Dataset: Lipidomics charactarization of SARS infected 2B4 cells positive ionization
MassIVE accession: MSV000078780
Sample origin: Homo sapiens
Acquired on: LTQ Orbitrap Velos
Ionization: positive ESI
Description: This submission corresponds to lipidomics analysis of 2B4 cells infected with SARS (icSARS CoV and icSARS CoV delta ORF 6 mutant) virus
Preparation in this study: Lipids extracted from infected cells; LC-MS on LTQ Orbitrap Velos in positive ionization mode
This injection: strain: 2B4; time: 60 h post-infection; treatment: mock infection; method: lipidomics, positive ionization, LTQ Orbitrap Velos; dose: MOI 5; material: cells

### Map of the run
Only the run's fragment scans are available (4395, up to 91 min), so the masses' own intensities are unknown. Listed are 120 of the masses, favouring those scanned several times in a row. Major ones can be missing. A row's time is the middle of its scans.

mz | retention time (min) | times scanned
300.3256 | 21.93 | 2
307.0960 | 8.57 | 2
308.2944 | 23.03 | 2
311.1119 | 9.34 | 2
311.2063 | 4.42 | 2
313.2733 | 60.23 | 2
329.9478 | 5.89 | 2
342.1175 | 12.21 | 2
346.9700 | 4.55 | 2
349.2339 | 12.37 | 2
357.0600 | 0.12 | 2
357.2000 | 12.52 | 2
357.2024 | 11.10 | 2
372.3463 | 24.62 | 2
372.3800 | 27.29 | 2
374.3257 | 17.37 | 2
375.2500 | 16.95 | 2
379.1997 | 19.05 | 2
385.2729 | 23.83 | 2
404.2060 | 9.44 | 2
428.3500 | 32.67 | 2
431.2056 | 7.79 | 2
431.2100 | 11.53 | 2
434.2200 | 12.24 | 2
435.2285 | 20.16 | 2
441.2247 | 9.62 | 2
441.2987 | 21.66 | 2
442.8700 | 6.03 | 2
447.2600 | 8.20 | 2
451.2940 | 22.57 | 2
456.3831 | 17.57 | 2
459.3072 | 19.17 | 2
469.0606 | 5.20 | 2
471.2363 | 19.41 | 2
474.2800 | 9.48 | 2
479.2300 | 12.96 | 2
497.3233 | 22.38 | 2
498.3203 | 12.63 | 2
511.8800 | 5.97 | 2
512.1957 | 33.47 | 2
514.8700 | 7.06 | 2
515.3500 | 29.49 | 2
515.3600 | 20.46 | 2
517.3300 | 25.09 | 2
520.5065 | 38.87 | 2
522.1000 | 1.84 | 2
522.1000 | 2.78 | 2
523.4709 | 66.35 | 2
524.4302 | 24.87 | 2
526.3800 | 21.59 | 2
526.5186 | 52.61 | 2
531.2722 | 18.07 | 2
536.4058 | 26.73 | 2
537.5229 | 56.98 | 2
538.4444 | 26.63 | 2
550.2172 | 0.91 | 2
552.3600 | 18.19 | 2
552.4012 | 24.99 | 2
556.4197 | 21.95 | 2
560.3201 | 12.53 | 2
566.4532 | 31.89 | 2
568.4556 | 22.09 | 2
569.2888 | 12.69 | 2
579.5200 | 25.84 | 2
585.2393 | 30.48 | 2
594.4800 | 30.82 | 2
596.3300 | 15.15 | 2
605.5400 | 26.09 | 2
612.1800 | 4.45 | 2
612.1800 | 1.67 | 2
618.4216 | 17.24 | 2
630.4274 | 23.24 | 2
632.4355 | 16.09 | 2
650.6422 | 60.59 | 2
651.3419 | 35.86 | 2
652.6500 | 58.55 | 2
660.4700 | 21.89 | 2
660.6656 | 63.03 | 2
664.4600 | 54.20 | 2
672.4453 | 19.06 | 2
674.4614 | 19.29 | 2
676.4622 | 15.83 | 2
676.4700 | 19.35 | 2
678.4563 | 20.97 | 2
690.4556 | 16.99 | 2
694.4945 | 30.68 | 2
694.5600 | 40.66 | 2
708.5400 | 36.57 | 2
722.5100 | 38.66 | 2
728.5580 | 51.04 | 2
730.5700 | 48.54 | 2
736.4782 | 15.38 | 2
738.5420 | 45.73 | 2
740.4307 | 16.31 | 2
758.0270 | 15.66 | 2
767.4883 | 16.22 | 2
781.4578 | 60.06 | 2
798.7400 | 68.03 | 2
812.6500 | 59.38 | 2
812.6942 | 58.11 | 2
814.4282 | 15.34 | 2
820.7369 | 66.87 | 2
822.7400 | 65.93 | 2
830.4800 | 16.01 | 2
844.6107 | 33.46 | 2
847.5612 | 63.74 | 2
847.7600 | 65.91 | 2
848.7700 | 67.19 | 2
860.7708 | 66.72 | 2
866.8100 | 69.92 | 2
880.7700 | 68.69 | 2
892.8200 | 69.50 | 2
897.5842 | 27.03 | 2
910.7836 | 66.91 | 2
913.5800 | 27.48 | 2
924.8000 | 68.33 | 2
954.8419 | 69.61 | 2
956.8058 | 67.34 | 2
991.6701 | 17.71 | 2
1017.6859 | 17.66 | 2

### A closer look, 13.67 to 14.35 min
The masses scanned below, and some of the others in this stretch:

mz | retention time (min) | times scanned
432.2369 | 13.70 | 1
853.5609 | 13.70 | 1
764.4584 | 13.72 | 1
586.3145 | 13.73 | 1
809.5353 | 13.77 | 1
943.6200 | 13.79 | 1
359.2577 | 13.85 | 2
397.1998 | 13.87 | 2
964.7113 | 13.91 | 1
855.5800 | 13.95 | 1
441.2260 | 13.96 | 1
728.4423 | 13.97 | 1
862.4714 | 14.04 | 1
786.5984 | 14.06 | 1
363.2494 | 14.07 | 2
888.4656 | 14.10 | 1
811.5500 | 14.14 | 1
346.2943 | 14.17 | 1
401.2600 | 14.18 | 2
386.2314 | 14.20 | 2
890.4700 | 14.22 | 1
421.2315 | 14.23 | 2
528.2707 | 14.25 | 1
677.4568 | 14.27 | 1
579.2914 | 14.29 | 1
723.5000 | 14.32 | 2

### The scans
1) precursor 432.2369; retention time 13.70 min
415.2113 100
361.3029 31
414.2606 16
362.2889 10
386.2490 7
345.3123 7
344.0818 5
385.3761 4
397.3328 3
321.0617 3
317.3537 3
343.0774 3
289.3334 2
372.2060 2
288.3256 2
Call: Tentative composition C24H34NO6+.
Assigned peaks:
- 415.2113 = C24H31O6+

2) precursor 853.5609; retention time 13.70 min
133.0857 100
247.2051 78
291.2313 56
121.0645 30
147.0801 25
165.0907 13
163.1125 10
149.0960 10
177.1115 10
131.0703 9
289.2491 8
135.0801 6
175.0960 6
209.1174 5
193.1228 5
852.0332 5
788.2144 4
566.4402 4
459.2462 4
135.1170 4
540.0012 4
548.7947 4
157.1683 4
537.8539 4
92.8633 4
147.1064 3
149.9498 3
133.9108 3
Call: Low-mass fragments fit 149.0960 C10H13O+, 131.0703 C6H11O3+.

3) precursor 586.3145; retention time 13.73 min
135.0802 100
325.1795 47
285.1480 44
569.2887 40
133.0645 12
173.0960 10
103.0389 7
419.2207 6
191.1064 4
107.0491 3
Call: Tentatively CC(C)(c1ccc(O)cc1)c1ccc(OCC(O)COc2ccc(C(C)(C)c3ccc(OCC4CO4)cc3)cc2)cc1 or a related isomer (C36H40O6, [M+NH4]+).
Possible structures for C36H40O6 [M+NH4]+ (probability):
- CC(C)(c1ccc(O)cc1)c1ccc(OCC(O)COc2ccc(C(C)(C)c3ccc(OCC4CO4)cc3)cc2)cc1 22%
- CC1(C)c2ccc(cc2)OCC(O)COc2ccc(cc2)C(C)(C)c2ccc(cc2)OCC(O)COc2ccc1cc2 22%
- other 56%
Assigned peaks:
- 569.2887 = C36H41O6+
- 419.2207 = C27H31O4+
- 325.1795 = C21H25O3+
- 285.1480 = C18H21O3+
- 191.1064 = C12H15O2+
- 173.0960 = C12H13O+
- 135.0802 = C9H11O+
- 133.0645 = C9H9O+
- 103.0389 = C4H7O3+

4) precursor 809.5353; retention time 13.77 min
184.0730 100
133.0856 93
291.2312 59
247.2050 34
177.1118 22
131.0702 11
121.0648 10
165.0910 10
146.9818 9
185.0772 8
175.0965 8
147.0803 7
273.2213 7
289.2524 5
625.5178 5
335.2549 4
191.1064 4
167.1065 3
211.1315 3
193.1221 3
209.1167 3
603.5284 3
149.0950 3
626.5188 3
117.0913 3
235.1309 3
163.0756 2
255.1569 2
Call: Low-mass fragments fit 131.0702 C6H11O3+, 121.0648 C8H9O+.

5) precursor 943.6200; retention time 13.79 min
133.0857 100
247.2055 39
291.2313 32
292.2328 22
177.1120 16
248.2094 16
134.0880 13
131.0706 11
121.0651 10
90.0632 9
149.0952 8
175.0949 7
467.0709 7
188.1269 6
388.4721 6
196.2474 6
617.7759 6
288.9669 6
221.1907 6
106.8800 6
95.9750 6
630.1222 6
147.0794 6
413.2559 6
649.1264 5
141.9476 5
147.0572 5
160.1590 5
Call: Low-mass fragments fit 131.0706 C6H11O3+, 121.0651 C8H9O+.

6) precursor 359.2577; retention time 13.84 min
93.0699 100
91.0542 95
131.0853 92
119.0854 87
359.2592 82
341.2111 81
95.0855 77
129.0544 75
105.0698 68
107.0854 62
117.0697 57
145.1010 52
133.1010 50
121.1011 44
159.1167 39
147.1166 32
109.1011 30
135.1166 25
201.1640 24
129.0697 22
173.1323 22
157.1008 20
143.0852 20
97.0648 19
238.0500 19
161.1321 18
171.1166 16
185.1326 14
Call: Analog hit: FA 22:6 | [M+H]+ | delta +30.0106 | +CH2O. 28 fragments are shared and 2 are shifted. That gives C23H34O3 ([M+H]+). The scaffold is a hypothesis.
Assigned peaks:
- 359.2592 = precursor
- 201.1640 = C15H21+
- 185.1326 = C14H17+
- 173.1323 = C13H17+
- 171.1166 = C13H15+
- 161.1321 = C12H17+
- 159.1167 = C12H15+
- 157.1008 = C12H13+
- 147.1166 = C11H15+
- 145.1010 = C11H13+
- 143.0852 = C11H11+
- 135.1166 = C10H15+
- 133.1010 = C10H13+
- 131.0853 = C10H11+
- 129.0697 = C10H9+
- 121.1011 = C9H13+
- 119.0854 = C9H11+
- 117.0697 = C9H9+
- 109.1011 = C8H13+
- 107.0854 = C8H11+
- 105.0698 = C8H9+
- 97.0648 = C6H9O+
- 95.0855 = C7H11+
- 93.0699 = C7H9+
- 91.0542 = C7H7+

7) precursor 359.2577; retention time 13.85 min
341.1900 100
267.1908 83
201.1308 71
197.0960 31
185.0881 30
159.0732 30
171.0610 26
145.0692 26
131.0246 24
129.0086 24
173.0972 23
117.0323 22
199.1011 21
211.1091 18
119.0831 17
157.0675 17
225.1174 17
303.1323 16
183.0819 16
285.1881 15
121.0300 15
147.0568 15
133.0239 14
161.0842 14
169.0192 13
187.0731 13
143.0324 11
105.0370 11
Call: Ion formula C23H35O3+; adduct and structure open. A better scan would help confirm this. Much of the strong signal is not assigned to this ion.

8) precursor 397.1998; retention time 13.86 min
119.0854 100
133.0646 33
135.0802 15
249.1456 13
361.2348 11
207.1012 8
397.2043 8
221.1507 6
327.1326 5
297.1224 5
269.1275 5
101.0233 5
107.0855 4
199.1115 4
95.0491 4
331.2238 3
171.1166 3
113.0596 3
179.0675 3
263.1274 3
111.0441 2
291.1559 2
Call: Ion C24H29O5+, likely [M+H]+ of C24H28O5; structure open.
Assigned peaks:
- 397.2043 = precursor
- 207.1012 = C12H15O3+
- 135.0802 = C9H11O+
- 133.0646 = C9H9O+
- 119.0854 = C9H11+
- 107.0855 = C8H11+
- 101.0233 = C4H5O3+

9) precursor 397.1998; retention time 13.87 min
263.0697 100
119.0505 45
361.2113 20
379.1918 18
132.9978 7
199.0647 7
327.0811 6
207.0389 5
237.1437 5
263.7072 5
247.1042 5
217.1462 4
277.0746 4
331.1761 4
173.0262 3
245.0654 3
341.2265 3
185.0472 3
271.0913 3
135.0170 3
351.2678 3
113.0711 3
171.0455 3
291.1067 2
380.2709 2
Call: Ion formula C24H29O5+; adduct and structure open. A better scan would help confirm this. Much of the strong signal is not assigned to this ion.

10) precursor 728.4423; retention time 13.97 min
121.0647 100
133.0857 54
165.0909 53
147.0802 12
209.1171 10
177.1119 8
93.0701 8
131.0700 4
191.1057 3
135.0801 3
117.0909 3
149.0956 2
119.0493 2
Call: [M+NH4]+ of C34H62O15; best candidate, uncertain: OCCOCCOCCOCCOCCOCCOCCOCCOCCOCCOCCOCCOCCOCCOc1ccccc1.
Possible structures for C34H62O15 [M+NH4]+ (probability):
- OCCOCCOCCOCCOCCOCCOCCOCCOCCOCCOCCOCCOCCOCCOc1ccccc1 60%
- other 40%
Assigned peaks:
- 209.1171 = C12H17O3+
- 177.1119 = C8H17O4+
- 165.0909 = C10H13O2+
- 147.0802 = C10H11O+
- 133.0857 = C6H13O3+
- 131.0700 = C6H11O3+
- 121.0647 = C8H9O+
- 93.0701 = C7H9+

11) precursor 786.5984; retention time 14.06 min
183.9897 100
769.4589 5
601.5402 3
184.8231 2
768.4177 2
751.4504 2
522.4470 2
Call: Tentative composition C44H85NO8P+. Much of the strong signal is not assigned to this ion.

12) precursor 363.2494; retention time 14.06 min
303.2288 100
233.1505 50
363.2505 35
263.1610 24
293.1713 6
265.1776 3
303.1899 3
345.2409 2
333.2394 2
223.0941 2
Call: Formula candidates: C17H35N2O6+ 0.11; C20H36NaO4+ 0.11. Neutral losses: C2H4O2 to 303.2288.

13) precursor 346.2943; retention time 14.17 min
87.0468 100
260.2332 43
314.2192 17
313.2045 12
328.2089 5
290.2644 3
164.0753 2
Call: Tentative composition C19H40NO4+. A better scan would help confirm this. Much of the strong signal is not assigned to this ion.

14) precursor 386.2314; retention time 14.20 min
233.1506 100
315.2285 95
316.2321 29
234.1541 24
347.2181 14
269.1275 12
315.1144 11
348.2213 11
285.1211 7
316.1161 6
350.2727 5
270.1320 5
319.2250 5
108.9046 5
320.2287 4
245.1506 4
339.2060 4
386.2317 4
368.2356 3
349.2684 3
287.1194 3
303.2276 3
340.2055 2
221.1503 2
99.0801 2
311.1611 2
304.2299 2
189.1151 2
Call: Tentative composition C23H32NO4+. A better scan would help confirm this. Much of the strong signal is not assigned to this ion.

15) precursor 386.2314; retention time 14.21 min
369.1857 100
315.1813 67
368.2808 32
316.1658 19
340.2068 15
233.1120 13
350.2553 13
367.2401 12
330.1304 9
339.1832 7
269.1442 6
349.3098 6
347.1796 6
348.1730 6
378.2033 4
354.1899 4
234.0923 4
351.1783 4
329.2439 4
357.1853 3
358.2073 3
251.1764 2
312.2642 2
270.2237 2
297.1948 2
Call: Tentative composition C23H32NO4+. A better scan would help confirm this. Much of the strong signal is not assigned to this ion.

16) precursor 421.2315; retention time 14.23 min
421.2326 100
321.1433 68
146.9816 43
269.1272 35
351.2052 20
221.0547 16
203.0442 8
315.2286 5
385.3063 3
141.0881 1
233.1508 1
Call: [M+Na]+ of C18H39O7P, probably Tri(butoxyethyl)phosphate, CCCCOCCOP(=O)(OCCOCCCC)OCCOCCCC.
Possible structures for C18H39O7P [M+Na]+ (probability):
- Tri(butoxyethyl)phosphate, CCCCOCCOP(=O)(OCCOCCCC)OCCOCCCC 84%
- tris[2-(2-methylpropoxy)ethyl] phosphate, CC(C)COCCOP(=O)(OCCOCC(C)C)OCCOCC(C)C 4%
- other 12%
Assigned peaks:
- 421.2326 = precursor
- 321.1433 = C12H27NaO6P+
- 221.0547 = C6H15NaO5P+
- 203.0442 = C6H13NaO4P+
- 146.9816 = C2H5NaO4P+

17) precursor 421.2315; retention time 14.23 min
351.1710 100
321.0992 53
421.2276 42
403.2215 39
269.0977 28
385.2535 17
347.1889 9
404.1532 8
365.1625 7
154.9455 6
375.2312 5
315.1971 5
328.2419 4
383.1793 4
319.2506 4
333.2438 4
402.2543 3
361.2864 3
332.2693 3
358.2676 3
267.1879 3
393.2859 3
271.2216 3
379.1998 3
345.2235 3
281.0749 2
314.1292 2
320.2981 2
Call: [M+H]+ of C22H32N2O6; best candidate, uncertain: Hexoprenaline, Oc1ccc(C(O)CNCCCCCCNCC(O)c2ccc(O)c(O)c2)cc1O.
Possible structures for C22H32N2O6 [M+H]+ (probability):
- Hexoprenaline, Oc1ccc(C(O)CNCCCCCCNCC(O)c2ccc(O)c(O)c2)cc1O 56%
- other 44%
Assigned peaks:
- 403.2215 = C22H31N2O5+
- 351.1710 = C21H23N2O3+

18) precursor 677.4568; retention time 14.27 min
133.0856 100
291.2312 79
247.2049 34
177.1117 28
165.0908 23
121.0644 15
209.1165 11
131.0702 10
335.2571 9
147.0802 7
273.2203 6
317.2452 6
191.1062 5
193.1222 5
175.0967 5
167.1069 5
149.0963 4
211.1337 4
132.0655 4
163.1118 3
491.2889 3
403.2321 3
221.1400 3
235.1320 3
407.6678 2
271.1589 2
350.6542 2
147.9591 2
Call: Formula candidates: C34H65N2O11+ 0.23; C46H61O4+ 0.14; C39H65O9+ 0.09. Low-mass fragments fit 131.0702 C6H11O3+.

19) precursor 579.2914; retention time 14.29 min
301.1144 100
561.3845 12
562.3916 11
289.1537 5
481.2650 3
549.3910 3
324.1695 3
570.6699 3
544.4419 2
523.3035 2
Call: Tentative composition C32H44NaO8+. A better scan would help confirm this. Much of the strong signal is not assigned to this ion.

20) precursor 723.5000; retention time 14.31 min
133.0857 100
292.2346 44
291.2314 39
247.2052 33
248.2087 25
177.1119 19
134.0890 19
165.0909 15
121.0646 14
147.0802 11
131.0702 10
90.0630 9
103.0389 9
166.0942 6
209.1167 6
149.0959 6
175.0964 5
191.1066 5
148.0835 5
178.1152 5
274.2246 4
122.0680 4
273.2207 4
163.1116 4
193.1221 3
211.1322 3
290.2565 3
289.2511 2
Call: Low-mass fragments fit 131.0702 C6H11O3+, 121.0646 C8H9O+, 103.0389 C4H7O3+.

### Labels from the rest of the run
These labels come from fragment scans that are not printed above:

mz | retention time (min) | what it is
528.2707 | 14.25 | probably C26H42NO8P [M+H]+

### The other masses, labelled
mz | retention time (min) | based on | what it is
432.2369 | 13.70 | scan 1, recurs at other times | tentatively C24H34NO6+ (perhaps background, or a peak's tail)
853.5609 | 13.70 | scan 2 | unknown
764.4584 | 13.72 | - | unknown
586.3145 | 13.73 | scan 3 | tentatively CC(C)(c1ccc(O)cc1)c1ccc(OCC(O)COc2ccc(C(C)(C)c3ccc(OCC4CO4)cc3)cc2)cc1 or an isomer, C36H40O6 [M+NH4]+, usually a lab contaminant
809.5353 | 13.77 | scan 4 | unknown
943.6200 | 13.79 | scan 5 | unknown
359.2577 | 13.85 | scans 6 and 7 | probably C23H34O3 [M+H]+
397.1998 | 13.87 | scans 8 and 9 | probably C24H28O5 [M+H]+
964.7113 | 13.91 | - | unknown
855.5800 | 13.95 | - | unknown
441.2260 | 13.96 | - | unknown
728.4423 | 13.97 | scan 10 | tentatively OCCOCCOCCOCCOCCOCCOCCOCCOCCOCCOCCOCCOCCOCCOc1ccccc1, C34H62O15 [M+NH4]+, usually a lab contaminant
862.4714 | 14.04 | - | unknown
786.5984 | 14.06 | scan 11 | tentatively C44H85NO8P+ (the spectrum may be mixed)
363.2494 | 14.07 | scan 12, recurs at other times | unknown (perhaps background, or a peak's tail)
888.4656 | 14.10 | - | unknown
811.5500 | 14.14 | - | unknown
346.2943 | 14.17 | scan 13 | tentatively C19H40NO4+ (the spectrum may be mixed)
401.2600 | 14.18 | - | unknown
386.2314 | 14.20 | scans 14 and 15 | tentatively C23H32NO4+ (the spectrum may be mixed)
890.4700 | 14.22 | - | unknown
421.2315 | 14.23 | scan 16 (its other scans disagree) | likely Tri(butoxyethyl)phosphate, C18H39O7P [M+Na]+, usually a lab contaminant
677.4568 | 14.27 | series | likely a PEG-type polymer or detergent, one of a series with steps of C2H4O
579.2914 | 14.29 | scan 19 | tentatively C32H44NaO8+ (the spectrum may be mixed)
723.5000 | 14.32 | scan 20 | unknown